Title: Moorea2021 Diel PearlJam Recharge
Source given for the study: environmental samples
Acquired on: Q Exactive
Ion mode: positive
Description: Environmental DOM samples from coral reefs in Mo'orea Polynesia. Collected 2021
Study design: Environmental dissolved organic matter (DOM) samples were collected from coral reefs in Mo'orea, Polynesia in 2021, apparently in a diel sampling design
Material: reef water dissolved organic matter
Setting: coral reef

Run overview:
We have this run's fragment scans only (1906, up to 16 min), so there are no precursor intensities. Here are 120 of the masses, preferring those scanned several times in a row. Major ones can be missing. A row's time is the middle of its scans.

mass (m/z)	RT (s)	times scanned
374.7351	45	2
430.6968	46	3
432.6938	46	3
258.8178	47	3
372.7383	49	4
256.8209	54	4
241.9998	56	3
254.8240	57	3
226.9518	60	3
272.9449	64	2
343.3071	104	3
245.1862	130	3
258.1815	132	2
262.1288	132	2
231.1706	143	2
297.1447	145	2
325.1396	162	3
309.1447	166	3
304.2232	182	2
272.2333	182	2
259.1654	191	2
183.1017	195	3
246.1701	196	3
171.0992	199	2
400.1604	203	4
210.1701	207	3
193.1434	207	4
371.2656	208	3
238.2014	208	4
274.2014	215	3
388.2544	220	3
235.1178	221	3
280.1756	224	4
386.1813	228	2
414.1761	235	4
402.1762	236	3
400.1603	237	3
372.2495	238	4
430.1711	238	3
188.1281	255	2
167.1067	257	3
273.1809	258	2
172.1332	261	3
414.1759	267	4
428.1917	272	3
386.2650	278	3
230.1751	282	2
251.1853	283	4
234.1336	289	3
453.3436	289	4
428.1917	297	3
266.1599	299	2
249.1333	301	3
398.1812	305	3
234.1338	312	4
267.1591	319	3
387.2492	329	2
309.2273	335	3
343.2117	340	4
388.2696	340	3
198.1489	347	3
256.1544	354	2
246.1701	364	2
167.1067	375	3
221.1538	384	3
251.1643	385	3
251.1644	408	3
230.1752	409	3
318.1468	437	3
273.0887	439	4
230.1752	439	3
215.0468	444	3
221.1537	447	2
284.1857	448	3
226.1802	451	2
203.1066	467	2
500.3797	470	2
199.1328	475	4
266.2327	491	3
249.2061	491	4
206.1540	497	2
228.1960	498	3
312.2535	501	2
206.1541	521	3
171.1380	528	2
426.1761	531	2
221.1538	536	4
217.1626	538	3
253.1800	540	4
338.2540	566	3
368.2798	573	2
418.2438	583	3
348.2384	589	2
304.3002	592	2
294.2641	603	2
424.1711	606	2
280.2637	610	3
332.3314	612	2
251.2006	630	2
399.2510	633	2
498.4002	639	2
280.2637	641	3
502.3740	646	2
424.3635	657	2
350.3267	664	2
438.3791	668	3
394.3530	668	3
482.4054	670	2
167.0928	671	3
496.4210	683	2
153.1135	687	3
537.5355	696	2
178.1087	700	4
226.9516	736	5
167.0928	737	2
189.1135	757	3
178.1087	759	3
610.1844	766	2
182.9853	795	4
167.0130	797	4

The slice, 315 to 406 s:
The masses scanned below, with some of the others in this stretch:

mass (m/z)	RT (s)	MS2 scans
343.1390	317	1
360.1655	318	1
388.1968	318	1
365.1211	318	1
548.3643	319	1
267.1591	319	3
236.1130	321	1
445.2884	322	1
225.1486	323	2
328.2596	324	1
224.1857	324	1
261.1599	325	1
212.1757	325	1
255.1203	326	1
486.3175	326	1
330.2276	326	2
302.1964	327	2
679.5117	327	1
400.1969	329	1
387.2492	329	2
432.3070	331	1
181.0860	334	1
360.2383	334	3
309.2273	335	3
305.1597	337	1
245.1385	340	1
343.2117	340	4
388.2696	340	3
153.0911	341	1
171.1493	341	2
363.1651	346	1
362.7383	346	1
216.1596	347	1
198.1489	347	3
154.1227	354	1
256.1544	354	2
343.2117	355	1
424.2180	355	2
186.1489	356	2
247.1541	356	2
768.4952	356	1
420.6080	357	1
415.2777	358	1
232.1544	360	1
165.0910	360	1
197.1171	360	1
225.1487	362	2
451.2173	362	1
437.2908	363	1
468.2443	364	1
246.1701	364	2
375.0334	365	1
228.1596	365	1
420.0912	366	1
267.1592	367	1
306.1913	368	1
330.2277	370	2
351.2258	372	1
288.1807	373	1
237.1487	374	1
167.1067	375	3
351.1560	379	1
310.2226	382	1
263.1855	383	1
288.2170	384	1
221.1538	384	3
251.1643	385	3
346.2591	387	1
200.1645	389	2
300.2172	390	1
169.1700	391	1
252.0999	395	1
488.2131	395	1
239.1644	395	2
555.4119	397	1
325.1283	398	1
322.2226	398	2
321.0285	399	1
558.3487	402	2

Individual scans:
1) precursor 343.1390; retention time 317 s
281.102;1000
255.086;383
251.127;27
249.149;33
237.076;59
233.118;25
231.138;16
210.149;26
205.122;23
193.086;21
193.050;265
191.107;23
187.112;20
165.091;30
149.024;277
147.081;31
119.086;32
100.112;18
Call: [M+H]+ of C16H22O8; a weak lead is bis[2-(2-hydroxyethoxy)ethyl] benzene-1,4-dicarboxylate, O=C(OCCOCCO)c1ccc(C(=O)OCCOCCO)cc1 or something close to it. (p = 0.51). Likely class: Benzene and substituted derivatives.
Possible structures for C16H22O8 [M+H]+ (probability):
- bis[2-(2-hydroxyethoxy)ethyl] benzene-1,4-dicarboxylate, O=C(OCCOCCO)c1ccc(C(=O)OCCOCCO)cc1 (0.27)
- bis[2-(2-hydroxyethoxy)ethyl] benzene-1,3-dicarboxylate, O=C(OCCOCCO)c1cccc(C(=O)OCCOCCO)c1 (0.06)
- not listed (0.67)
Peak assignments:
- 149.024 C8H5O3+
- 193.050 C10H9O4+
- 237.076 C12H13O5+
- 255.086 C12H15O6+ (loss of C4H8O2)
- 281.102 C14H17O6+ (loss of C2H6O2)

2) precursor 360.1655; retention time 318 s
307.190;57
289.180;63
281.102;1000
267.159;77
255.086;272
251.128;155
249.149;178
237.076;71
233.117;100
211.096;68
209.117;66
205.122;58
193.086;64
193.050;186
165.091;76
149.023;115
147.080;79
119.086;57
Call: Elutes with scan 1, and together they fit one molecule, C16H22O8, as [M+H]+ there and [M+NH4]+ here. So this ion is probably C16H26NO8+.
Possible structures for C16H22O8 [M+NH4]+ (probability):
- bis[2-(2-hydroxyethoxy)ethyl] benzene-1,4-dicarboxylate, O=C(OCCOCCO)c1ccc(C(=O)OCCOCCO)cc1 (0.10)
- bis[2-(2-hydroxyethoxy)ethyl] benzene-1,3-dicarboxylate, O=C(OCCOCCO)c1cccc(C(=O)OCCOCCO)c1 (0.09)
- not listed (0.81)
Peak assignments:
- 119.086 C9H11+
- 147.080 C10H11O+
- 149.023 C8H5O3+
- 165.091 C10H13O2+
- 193.050 C10H9O4+
- 193.086 C11H13O3+
- 205.122 C13H17O2+
- 209.117 C12H17O3+
- 211.096 C11H15O4+
- 233.117 C14H17O3+
- 249.149 C15H21O3+
- 251.128 C14H19O4+
- 255.086 C12H15O6+
- 267.159 C15H23O4+ (loss of CH3NO4)
- 281.102 C14H17O6+

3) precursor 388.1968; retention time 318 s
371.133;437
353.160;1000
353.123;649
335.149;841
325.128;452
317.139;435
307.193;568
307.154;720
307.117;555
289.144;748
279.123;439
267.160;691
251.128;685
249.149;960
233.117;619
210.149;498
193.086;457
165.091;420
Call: Ion formula C18H30NO8+; adduct and structure open. (p = 0.98).
Peak assignments:
- 165.091 C10H13O2+
- 193.086 C11H13O3+
- 210.149 C12H20NO2+
- 249.149 C15H21O3+
- 251.128 C14H19O4+
- 267.160 C15H23O4+
- 279.123 C15H19O5+
- 289.144 C17H21O4+
- 307.117 C16H19O6+
- 307.154 C17H23O5+
- 317.139 C18H21O5+
- 325.128 C16H21O7+
- 335.149 C18H23O6+ (loss of 2 H2O + NH3)
- 353.160 C18H25O7+ (loss of H2O + NH3)

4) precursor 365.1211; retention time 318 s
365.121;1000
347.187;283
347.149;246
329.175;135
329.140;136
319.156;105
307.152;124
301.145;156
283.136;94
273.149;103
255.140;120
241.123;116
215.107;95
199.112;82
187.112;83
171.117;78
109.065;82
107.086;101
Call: Comes out with scan 1, and together they fit one molecule, C16H22O8, as [M+H]+ there and [M+Na]+ here. The ion is then C16H22NaO8+.

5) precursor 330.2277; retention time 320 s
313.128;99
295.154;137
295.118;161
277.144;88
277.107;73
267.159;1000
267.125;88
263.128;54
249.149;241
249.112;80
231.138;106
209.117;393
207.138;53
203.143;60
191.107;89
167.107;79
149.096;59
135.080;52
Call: [M+NH4]+ of C17H28O5; a weak lead is Arteether, CCOC1OC2OC3(C)CCC4C(C)CCC(C1C)C24OO3 or something close to it. (p = 0.60).
Possible structures for C17H28O5 [M+NH4]+ (probability):
- Arteether, CCOC1OC2OC3(C)CCC4C(C)CCC(C1C)C24OO3 (0.20)
- not listed (0.80)
Peak assignments:
- 135.080 C9H11O+
- 149.096 C10H13O+
- 167.107 C10H15O2+
- 203.143 C14H19O+
- 231.138 C15H19O2+
- 249.149 C15H21O3+
- 267.159 C15H23O4+

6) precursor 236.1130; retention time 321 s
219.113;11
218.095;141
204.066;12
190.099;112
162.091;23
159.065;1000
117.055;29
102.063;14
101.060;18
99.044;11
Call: Likely triacetin, CC(=O)OCC(COC(C)=O)OC(C)=O (C9H14O6, [M+NH4]+). (p = 0.71).
Possible structures for C9H14O6 [M+NH4]+ (probability):
- triacetin, CC(=O)OCC(COC(C)=O)OC(C)=O (0.71)
- 1,1-diacetyloxypropan-2-yl acetate, CC(=O)OC(C)C(OC(C)=O)OC(C)=O (0.10)
- not listed (0.19)
Peak assignments:
- 159.065 C7H11O4+ (loss of C2H7NO2)

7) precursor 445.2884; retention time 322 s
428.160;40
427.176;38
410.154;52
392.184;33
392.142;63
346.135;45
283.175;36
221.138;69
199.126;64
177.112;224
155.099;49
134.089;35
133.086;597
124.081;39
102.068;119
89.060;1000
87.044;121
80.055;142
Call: Small ions: 133.086 C6H13O3+, 89.060 C4H9O2+, 87.044 C4H7O2+. Commonly read as 133.086 (polyethylene glycol unit), 89.060 (polyethylene glycol unit), though other structures fit.

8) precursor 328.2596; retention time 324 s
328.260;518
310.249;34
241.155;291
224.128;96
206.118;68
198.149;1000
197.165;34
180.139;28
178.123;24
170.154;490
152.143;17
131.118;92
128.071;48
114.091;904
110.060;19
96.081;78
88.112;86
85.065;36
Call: Ion C17H34N3O3+, likely [M+H]+ of C17H33N3O3; structure open. (p = 0.94).
Peak assignments:
- 88.112 C5H14N+
- 96.081 C6H10N+
- 114.091 C6H12NO+
- 128.071 C6H10NO2+
- 131.118 C6H15N2O+
- 170.154 C10H20NO+
- 198.149 C11H20NO2+
- 241.155 C12H21N2O3+ (loss of C5H13N)
- 328.260 C17H34N3O3+ precursor

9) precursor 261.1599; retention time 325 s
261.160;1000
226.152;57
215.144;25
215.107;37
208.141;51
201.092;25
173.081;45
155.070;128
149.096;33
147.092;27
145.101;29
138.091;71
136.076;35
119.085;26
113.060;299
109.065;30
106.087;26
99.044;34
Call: Small ions: 149.096 C10H13O+, 147.092 C9H11N2+, 145.101 C11H13+, 138.091 C8H12NO+, 136.076 C8H10NO+, 119.085 C9H11+, 113.060 C6H9O2+, 109.065 C7H9O+, 99.044 C5H7O2+.

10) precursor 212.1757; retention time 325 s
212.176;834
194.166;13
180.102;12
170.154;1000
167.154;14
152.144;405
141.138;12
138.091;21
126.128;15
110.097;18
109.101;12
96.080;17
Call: Ion C11H22N3O+, likely [M+H]+ of C11H21N3O; structure open. (p = 0.82).
Peak assignments:
- 152.144 C10H18N+ (loss of CH4N2O)
- 170.154 C10H20NO+ (loss of CH2N2)
- 212.176 C11H22N3O+ precursor

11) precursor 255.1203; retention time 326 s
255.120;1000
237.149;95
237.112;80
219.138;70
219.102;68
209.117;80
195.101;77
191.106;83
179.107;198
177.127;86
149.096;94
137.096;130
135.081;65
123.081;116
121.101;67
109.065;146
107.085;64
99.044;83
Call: Ion C11H20NaO5+, likely [M+Na]+ of C11H20O5; structure open. This ion alone may not settle the call. (p = 0.90).
Peak assignments:
- 99.044 C5H7O2+
- 107.085 C8H11+
- 109.065 C7H9O+
- 121.101 C9H13+
- 123.081 C8H11O+
- 135.081 C9H11O+
- 137.096 C9H13O+
- 149.096 C10H13O+
- 179.107 C11H15O2+
- 195.101 C11H15O3+
- 255.120 C11H20NaO5+ precursor

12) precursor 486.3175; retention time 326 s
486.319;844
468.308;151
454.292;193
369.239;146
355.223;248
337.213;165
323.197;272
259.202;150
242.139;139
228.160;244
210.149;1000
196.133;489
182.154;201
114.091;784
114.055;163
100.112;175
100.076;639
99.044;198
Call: [M+H]+ of C24H43N3O7; a weak lead is O=C(O)CCCCCNC(=O)CCCCCNC(=O)CCCCCNC(=O)CCCCC(=O)O or something close to it. (p = 0.51).
Peak assignments:
- 99.044 C5H7O2+
- 100.076 C5H10NO+
- 100.112 C6H14N+
- 114.055 C5H8NO2+
- 114.091 C6H12NO+
- 182.154 C11H20NO+
- 196.133 C11H18NO2+
- 210.149 C12H20NO2+
- 228.160 C12H22NO3+
- 242.139 C12H20NO4+
- 259.202 C13H27N2O3+
- 323.197 C17H27N2O4+
- 337.213 C18H29N2O4+
- 355.223 C18H31N2O5+
- 369.239 C19H33N2O5+
- 454.292 C23H40N3O6+ (loss of CH4O)
- 468.308 C24H42N3O6+ (loss of H2O)
- 486.319 C24H44N3O7+ precursor

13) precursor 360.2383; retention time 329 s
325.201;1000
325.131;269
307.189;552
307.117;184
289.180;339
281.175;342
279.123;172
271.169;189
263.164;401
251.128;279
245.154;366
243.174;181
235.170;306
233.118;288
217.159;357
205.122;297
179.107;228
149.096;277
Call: Ion C18H34NO6+, likely [M+NH4]+ of C18H30O6; structure open. (p = 0.97).
Peak assignments:
- 149.096 C10H13O+
- 179.107 C11H15O2+
- 217.159 C15H21O+
- 235.170 C15H23O2+
- 243.174 C17H23O+
- 245.154 C16H21O2+
- 263.164 C16H23O3+
- 271.169 C18H23O2+
- 281.175 C16H25O4+
- 289.180 C18H25O3+
- 325.201 C18H29O5+ (loss of H2O + NH3)

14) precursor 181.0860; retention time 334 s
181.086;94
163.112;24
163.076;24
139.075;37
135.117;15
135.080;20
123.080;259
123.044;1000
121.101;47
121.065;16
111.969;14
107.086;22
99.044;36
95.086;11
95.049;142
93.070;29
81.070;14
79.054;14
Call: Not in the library, but it fragments like Vanillin (COc1cc(C=O)ccc1O) offset by +28.0313 = +C2H4. So [M+H]+ of C10H12O3. The formula is firmer than the structure.
Peak assignments:
- 79.054 C6H7+
- 81.070 C6H9+
- 93.070 C7H9+ (loss of C3H4O3)
- 95.049 C6H7O+ (loss of C4H6O2)
- 95.086 C7H11+ (loss of C3H2O3)
- 99.044 C5H7O2+ (loss of C5H6O)
- 107.086 C8H11+ (loss of C2H2O3)
- 123.044 C7H7O2+ (loss of C3H6O)
- 123.080 C8H11O+ (loss of C2H2O2)
- 135.080 C9H11O+ (loss of CH2O2)
- 139.075 C8H11O2+ (loss of C2H2O)
- 163.076 C10H11O2+ (loss of H2O)
- 181.086 C10H13O3+ precursor

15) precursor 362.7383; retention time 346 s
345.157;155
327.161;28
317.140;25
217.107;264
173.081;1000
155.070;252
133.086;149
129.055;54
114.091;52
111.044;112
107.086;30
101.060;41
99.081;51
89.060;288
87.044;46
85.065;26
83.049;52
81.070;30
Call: Small ions: 155.070 C8H11O3+, 133.086 C6H13O3+, 129.055 C6H9O3+, 114.091 C6H12NO+, 111.044 C6H7O2+, 99.081 C6H11O+, 89.060 C4H9O2+, 83.049 C5H7O+. Commonly read as 89.060 (polyethylene glycol unit), though other structures fit.

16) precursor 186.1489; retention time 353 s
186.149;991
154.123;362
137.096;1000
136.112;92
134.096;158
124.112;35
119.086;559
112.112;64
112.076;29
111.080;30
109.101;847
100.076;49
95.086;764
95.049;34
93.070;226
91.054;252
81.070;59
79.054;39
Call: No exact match. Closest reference: gabapentin, NCC1(CC(=O)O)CCCCC1 ([M+H]+ 172.1332), shifted by +14.0157 (+CH2). That gives C10H19NO2 ([M+H]+). Treat the relationship as a lead only.
Peak assignments:
- 79.054 C6H7+
- 81.070 C6H9+
- 91.054 C7H7+
- 93.070 C7H9+
- 95.086 C7H11+ (loss of C3H9NO2)
- 109.101 C8H13+ (loss of C2H7NO2)
- 112.112 C7H14N+ (loss of C3H6O2)
- 119.086 C9H11+
- 124.112 C8H14N+ (loss of C2H6O2)
- 136.112 C9H14N+
- 137.096 C9H13O+
- 154.123 C9H16NO+ (loss of CH4O)
- 186.149 C10H20NO2+ precursor

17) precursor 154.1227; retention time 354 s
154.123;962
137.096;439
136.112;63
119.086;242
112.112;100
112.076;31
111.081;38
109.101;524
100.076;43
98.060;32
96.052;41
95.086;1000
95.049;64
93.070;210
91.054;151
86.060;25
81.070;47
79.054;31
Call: Ion formula C9H16NO+; adduct and structure open. (p = 1.00).
Peak assignments:
- 81.070 C6H9+ (loss of C3H7NO)
- 91.054 C7H7+
- 93.070 C7H9+ (loss of C2H7NO)
- 95.049 C6H7O+ (loss of C3H9N)
- 95.086 C7H11+ (loss of C2H5NO)
- 100.076 C5H10NO+ (loss of C4H6)
- 109.101 C8H13+ (loss of CH3NO)
- 112.112 C7H14N+ (loss of C2H2O)
- 119.086 C9H11+ (loss of H2O + NH3)
- 136.112 C9H14N+ (loss of H2O)
- 137.096 C9H13O+ (loss of NH3)
- 154.123 C9H16NO+ precursor

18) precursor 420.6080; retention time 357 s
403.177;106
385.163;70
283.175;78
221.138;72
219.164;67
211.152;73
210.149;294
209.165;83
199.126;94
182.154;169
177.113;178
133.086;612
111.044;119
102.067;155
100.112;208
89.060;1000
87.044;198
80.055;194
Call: Small ions: 133.086 C6H13O3+, 111.044 C6H7O2+, 100.112 C6H14N+, 89.060 C4H9O2+, 87.044 C4H7O2+. Commonly read as 133.086 (polyethylene glycol unit), 89.060 (polyethylene glycol unit), though other structures fit.

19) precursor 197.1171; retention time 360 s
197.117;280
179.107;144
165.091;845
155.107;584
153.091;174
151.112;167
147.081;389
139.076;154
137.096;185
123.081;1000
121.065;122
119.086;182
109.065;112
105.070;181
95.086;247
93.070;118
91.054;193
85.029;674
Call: Ion formula C11H17O3+; adduct and structure open. Possibly formed in the source. (p = 1.00).
Peak assignments:
- 85.029 C4H5O2+
- 91.054 C7H7+
- 93.070 C7H9+
- 95.086 C7H11+
- 105.070 C8H9+ (loss of C3H8O3)
- 109.065 C7H9O+ (loss of C4H8O2)
- 119.086 C9H11+ (loss of C2H6O3)
- 121.065 C8H9O+ (loss of C3H8O2)
- 123.081 C8H11O+ (loss of C3H6O2)
- 137.096 C9H13O+ (loss of C2H4O2)
- 139.076 C8H11O2+ (loss of C3H6O)
- 147.081 C10H11O+
- 151.112 C10H15O+ (loss of CH2O2)
- 153.091 C9H13O2+ (loss of C2H4O)
- 155.107 C9H15O2+ (loss of C2H2O)
- 165.091 C10H13O2+ (loss of CH4O)
- 179.107 C11H15O2+ (loss of H2O)
- 197.117 C11H17O3+ precursor

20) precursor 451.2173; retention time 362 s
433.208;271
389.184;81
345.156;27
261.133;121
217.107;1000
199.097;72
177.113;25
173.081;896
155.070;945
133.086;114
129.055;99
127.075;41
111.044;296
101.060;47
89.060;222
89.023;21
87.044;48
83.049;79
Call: Ion C20H35O11+, likely [M+H]+ of C20H34O11; structure open. (p = 0.98).
Possible structures for C20H34O11 [M+H]+ (probability):
- O=C(O)CCCCC(=O)OCCOCCOC(=O)CCCCC(=O)OCCOCCO (in silico) (0.08)
- O=C(CCCCC(=O)OCCOCCOC(=O)CCCCC(=O)OCCO)OCCO (in silico) (0.06)
- not listed (0.86)
Peak assignments:
- 83.049 C5H7O+
- 87.044 C4H7O2+
- 89.060 C4H9O2+
- 101.060 C5H9O2+
- 111.044 C6H7O2+
- 127.075 C7H11O2+
- 129.055 C6H9O3+
- 133.086 C6H13O3+
- 155.070 C8H11O3+
- 173.081 C8H13O4+
- 199.097 C10H15O4+
- 217.107 C10H17O5+
- 261.133 C12H21O6+
- 433.208 C20H33O10+ (loss of H2O)

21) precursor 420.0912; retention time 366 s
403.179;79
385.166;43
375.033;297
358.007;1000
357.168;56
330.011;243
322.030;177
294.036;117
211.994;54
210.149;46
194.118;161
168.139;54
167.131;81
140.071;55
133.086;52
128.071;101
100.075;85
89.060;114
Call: Losses from the precursor: C2H7N to 375.033. Small ions: 168.139 C10H18NO+, 140.071 C7H10NO2+, 133.086 C6H13O3+, 128.071 C6H10NO2+, 100.075 C5H10NO+, 89.060 C4H9O2+.

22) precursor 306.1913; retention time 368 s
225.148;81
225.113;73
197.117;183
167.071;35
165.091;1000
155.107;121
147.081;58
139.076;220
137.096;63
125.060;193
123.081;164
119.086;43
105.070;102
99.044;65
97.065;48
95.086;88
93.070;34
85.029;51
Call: Ion formula C14H28NO6+; adduct and structure open. (p = 0.99).
Peak assignments:
- 85.029 C4H5O2+
- 95.086 C7H11+
- 97.065 C6H9O+
- 99.044 C5H7O2+
- 105.070 C8H9+
- 119.086 C9H11+
- 123.081 C8H11O+
- 125.060 C7H9O2+
- 137.096 C9H13O+
- 139.076 C8H11O2+
- 147.081 C10H11O+
- 155.107 C9H15O2+
- 165.091 C10H13O2+
- 197.117 C11H17O3+
- 225.113 C12H17O4+
- 225.148 C13H21O3+

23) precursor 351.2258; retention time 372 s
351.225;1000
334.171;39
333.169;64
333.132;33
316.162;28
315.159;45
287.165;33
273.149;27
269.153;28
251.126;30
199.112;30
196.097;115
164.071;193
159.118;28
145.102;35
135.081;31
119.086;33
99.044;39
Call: Ion C17H32N2NaO4+, likely [M+Na]+ of C17H32N2O4; structure open. (p = 0.93). Likely class: Fatty Acyls. This ion alone may not settle the call.
Peak assignments:
- 99.044 C5H7O2+
- 119.086 C9H11+
- 135.081 C9H11O+
- 145.102 C11H13+
- 159.118 C12H15+
- 164.071 C9H10NO2+
- 196.097 C10H14NO3+
- 199.112 C14H15O+
- 251.126 C12H20NaO4+
- 351.225 C17H32N2NaO4+ precursor

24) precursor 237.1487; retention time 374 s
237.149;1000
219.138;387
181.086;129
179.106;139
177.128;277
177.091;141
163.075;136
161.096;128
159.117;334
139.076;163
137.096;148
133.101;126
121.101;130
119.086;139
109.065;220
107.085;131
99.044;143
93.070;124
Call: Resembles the [M+H-2H2O]+ spectrum of Dihydroartemisinin (CC1CCC2C(C)C(O)OC3OC4(C)CCC1C32OO4, m/z 249.1485); the precursor differs by -C. Ion formula C14H21O3+. The link is tentative.
Peak assignments:
- 93.070 C7H9+
- 107.085 C8H11+
- 109.065 C7H9O+
- 119.086 C9H11+
- 121.101 C9H13+
- 133.101 C10H13+
- 137.096 C9H13O+
- 139.076 C8H11O2+ (loss of C6H10O)
- 159.117 C12H15+ (loss of C2H6O3)
- 161.096 C11H13O+ (loss of C3H8O2)
- 177.128 C12H17O+ (loss of C2H4O2)
- 179.106 C11H15O2+ (loss of C3H6O)
- 219.138 C14H19O2+ (loss of H2O)
- 237.149 C14H21O3+ precursor

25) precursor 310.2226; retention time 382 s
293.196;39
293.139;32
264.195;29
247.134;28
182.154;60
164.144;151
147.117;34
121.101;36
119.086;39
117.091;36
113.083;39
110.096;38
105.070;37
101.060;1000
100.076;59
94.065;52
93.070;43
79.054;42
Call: Ion formula C14H32NO6+; adduct and structure open. (p = 1.00).
Peak assignments:
- 79.054 C6H7+
- 93.070 C7H9+
- 101.060 C5H9O2+
- 164.144 C11H18N+
- 182.154 C11H20NO+

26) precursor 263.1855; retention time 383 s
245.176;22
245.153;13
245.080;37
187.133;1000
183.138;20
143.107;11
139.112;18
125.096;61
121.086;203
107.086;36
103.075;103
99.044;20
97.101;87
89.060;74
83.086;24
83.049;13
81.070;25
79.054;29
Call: Ion C13H27O5+, likely [M+H]+ of C13H26O5; structure open. (p = 0.99). Likely class: Fatty Acyls.
Possible structures for C13H26O5 [M+H]+ (probability):
- COCCOCCOC(=O)CCCCCCCO (in silico) (0.17)
- not listed (0.83)
Peak assignments:
- 89.060 C4H9O2+
- 97.101 C7H13+
- 103.075 C5H11O2+
- 121.086 C5H13O3+
- 125.096 C8H13O+
- 187.133 C10H19O3+ (loss of C3H8O2)

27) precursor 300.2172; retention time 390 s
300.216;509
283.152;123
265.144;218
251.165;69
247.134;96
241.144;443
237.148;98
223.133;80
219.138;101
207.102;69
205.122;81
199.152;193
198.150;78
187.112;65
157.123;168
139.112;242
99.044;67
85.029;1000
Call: Ion formula C16H30NO4+; adduct and structure open. (p = 1.00). Likely class: Fatty Acyls.
Peak assignments:
- 85.029 C4H5O2+
- 99.044 C5H7O2+
- 139.112 C9H15O+
- 157.123 C9H17O2+
- 187.112 C13H15O+
- 198.150 C11H20NO2+
- 205.122 C13H17O2+
- 219.138 C14H19O2+
- 223.133 C13H19O3+
- 237.148 C14H21O3+
- 241.144 C13H21O4+ (loss of C3H9N)
- 251.165 C15H23O3+
- 300.216 C16H30NO4+ precursor

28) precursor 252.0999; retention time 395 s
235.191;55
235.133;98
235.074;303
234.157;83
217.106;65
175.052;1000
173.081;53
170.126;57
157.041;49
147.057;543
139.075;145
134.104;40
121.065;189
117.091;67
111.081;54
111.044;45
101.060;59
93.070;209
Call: Ion C10H19ClNO4+, likely [M+NH4]+ of C10H15ClO4; structure open. (p = 0.92).
Peak assignments:
- 93.070 C7H9+
- 101.060 C5H9O2+
- 111.044 C6H7O2+
- 111.081 C7H11O+
- 117.091 C6H13O2+
- 121.065 C8H9O+
- 139.075 C8H11O2+
- 147.057 C7H12ClO+
- 157.041 C8H10ClO+
- 173.081 C8H13O4+ (loss of C2H6ClN)
- 175.052 C8H12ClO2+ (loss of C2H7NO2)
- 235.074 C10H16ClO4+ (loss of NH3)

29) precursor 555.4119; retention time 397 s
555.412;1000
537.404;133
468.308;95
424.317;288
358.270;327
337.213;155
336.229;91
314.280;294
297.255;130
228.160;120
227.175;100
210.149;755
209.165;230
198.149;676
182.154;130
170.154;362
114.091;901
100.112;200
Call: Ion C29H55N4O6+, likely [M+H]+ of C29H54N4O6; structure open. (p = 0.99). Likely class: Fatty Acyls.
Peak assignments:
- 100.112 C6H14N+
- 114.091 C6H12NO+
- 170.154 C10H20NO+
- 182.154 C11H20NO+
- 198.149 C11H20NO2+
- 209.165 C12H21N2O+
- 210.149 C12H20NO2+
- 227.175 C12H23N2O2+
- 228.160 C12H22NO3+
- 297.255 C17H33N2O2+
- 314.280 C17H36N3O2+
- 336.229 C18H30N3O3+
- 337.213 C18H29N2O4+
- 358.270 C18H36N3O4+
- 424.317 C23H42N3O4+
- 468.308 C24H42N3O6+ (loss of C5H13N)
- 555.412 C29H55N4O6+ precursor

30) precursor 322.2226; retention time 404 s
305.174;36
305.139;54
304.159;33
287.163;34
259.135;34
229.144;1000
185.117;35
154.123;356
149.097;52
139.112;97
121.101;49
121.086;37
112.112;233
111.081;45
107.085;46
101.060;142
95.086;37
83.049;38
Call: Ion formula C15H32NO6+; adduct and structure open. (p = 0.99).
Peak assignments:
- 101.060 C5H9O2+
- 107.085 C8H11+
- 111.081 C7H11O+
- 121.101 C9H13+
- 139.112 C9H15O+
- 149.097 C10H13O+
- 154.123 C9H16NO+
- 229.144 C12H21O4+

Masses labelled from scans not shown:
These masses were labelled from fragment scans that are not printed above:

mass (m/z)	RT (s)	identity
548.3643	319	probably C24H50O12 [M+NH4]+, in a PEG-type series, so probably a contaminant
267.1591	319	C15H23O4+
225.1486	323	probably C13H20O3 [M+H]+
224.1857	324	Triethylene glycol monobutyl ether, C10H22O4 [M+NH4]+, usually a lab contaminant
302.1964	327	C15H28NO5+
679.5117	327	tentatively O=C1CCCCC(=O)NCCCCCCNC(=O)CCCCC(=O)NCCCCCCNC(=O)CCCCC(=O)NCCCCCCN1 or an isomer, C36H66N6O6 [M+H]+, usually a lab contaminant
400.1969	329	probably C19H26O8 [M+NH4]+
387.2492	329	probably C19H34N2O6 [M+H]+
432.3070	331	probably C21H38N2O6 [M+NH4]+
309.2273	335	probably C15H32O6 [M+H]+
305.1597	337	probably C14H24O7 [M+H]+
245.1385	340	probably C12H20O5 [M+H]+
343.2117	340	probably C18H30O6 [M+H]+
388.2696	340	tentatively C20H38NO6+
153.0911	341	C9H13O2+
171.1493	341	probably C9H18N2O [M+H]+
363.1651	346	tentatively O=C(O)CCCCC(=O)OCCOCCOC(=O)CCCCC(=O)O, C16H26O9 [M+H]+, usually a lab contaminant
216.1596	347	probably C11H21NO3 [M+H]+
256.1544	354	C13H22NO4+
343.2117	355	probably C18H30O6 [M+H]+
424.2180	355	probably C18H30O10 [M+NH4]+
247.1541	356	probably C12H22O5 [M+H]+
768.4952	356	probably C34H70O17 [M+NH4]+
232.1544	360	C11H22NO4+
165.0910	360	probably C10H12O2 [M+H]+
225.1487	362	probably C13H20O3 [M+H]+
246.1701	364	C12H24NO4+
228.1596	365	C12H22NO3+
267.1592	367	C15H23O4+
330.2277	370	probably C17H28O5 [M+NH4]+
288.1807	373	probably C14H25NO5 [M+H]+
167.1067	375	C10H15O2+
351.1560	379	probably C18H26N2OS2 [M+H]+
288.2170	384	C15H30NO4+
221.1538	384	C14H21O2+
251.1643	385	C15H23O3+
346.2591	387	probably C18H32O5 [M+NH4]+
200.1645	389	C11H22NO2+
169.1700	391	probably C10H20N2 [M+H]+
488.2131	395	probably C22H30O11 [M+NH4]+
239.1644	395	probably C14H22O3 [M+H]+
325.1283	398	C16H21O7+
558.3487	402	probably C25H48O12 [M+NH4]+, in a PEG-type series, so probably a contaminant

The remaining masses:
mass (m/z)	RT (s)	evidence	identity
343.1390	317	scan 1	tentatively bis[2-(2-hydroxyethoxy)ethyl] benzene-1,4-dicarboxylate or an isomer, C16H22O8 [M+H]+, usually a lab contaminant
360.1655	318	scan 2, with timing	probably [M+NH4]+ of the molecule that gives 343.1390 (C16H22O8), usually a lab contaminant
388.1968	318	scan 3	C18H30NO8+
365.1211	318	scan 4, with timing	probably [M+Na]+ of the molecule that gives 343.1390 (C16H22O8), usually a lab contaminant
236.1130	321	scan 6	likely triacetin, C9H14O6 [M+NH4]+
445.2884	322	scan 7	unlabelled
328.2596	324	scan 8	probably C17H33N3O3 [M+H]+
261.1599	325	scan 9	unlabelled
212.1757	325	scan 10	probably C11H21N3O [M+H]+
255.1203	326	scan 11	probably C11H20O5 [M+Na]+
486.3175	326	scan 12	tentatively O=C(O)CCCCCNC(=O)CCCCCNC(=O)CCCCCNC(=O)CCCCC(=O)O or an isomer, C24H43N3O7 [M+H]+, usually a lab contaminant
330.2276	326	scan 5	tentatively Arteether or an isomer, C17H28O5 [M+NH4]+
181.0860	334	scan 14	probably C10H12O3 [M+H]+
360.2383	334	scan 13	probably C18H30O6 [M+NH4]+
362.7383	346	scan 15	unlabelled
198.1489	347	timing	probably [M+H-H2O]+ of the molecule that gives 216.1596 (C11H21NO3)
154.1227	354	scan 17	C9H16NO+
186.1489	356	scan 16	probably C10H19NO2 [M+H]+
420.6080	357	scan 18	unlabelled
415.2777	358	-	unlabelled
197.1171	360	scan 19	C11H17O3+
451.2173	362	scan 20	probably C20H34O11 [M+H]+
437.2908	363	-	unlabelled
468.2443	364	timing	probably [M+NH4]+ of the molecule that gives 451.2173 (C20H34O11)
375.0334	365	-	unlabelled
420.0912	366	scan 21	unlabelled
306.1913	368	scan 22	C14H28NO6+
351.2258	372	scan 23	probably C17H32N2O4 [M+Na]+
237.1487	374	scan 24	C14H21O3+
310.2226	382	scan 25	C14H32NO6+
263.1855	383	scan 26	probably C13H26O5 [M+H]+
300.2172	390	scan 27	C16H30NO4+
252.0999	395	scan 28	probably C10H15ClO4 [M+NH4]+
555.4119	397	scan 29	probably C29H54N4O6 [M+H]+
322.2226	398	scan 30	C15H32NO6+
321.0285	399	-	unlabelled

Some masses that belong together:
- At 317 s, 3 masses probably come from one molecule, tentatively bis[2-(2-hydroxyethoxy)ethyl] benzene-1,4-dicarboxylate or an isomer (C16H22O8), usually a lab contaminant: 343.1390 [M+H]+, 365.1211 [M+Na]+ and 360.1655 [M+NH4]+.
- At 347 s, 2 masses probably come from one molecule, C11H21NO3: 216.1596 [M+H]+ and 198.1489 [M+H-H2O]+.
- At 362 s, 2 masses probably come from one molecule, C20H34O11: 451.2173 [M+H]+ and 468.2443 [M+NH4]+.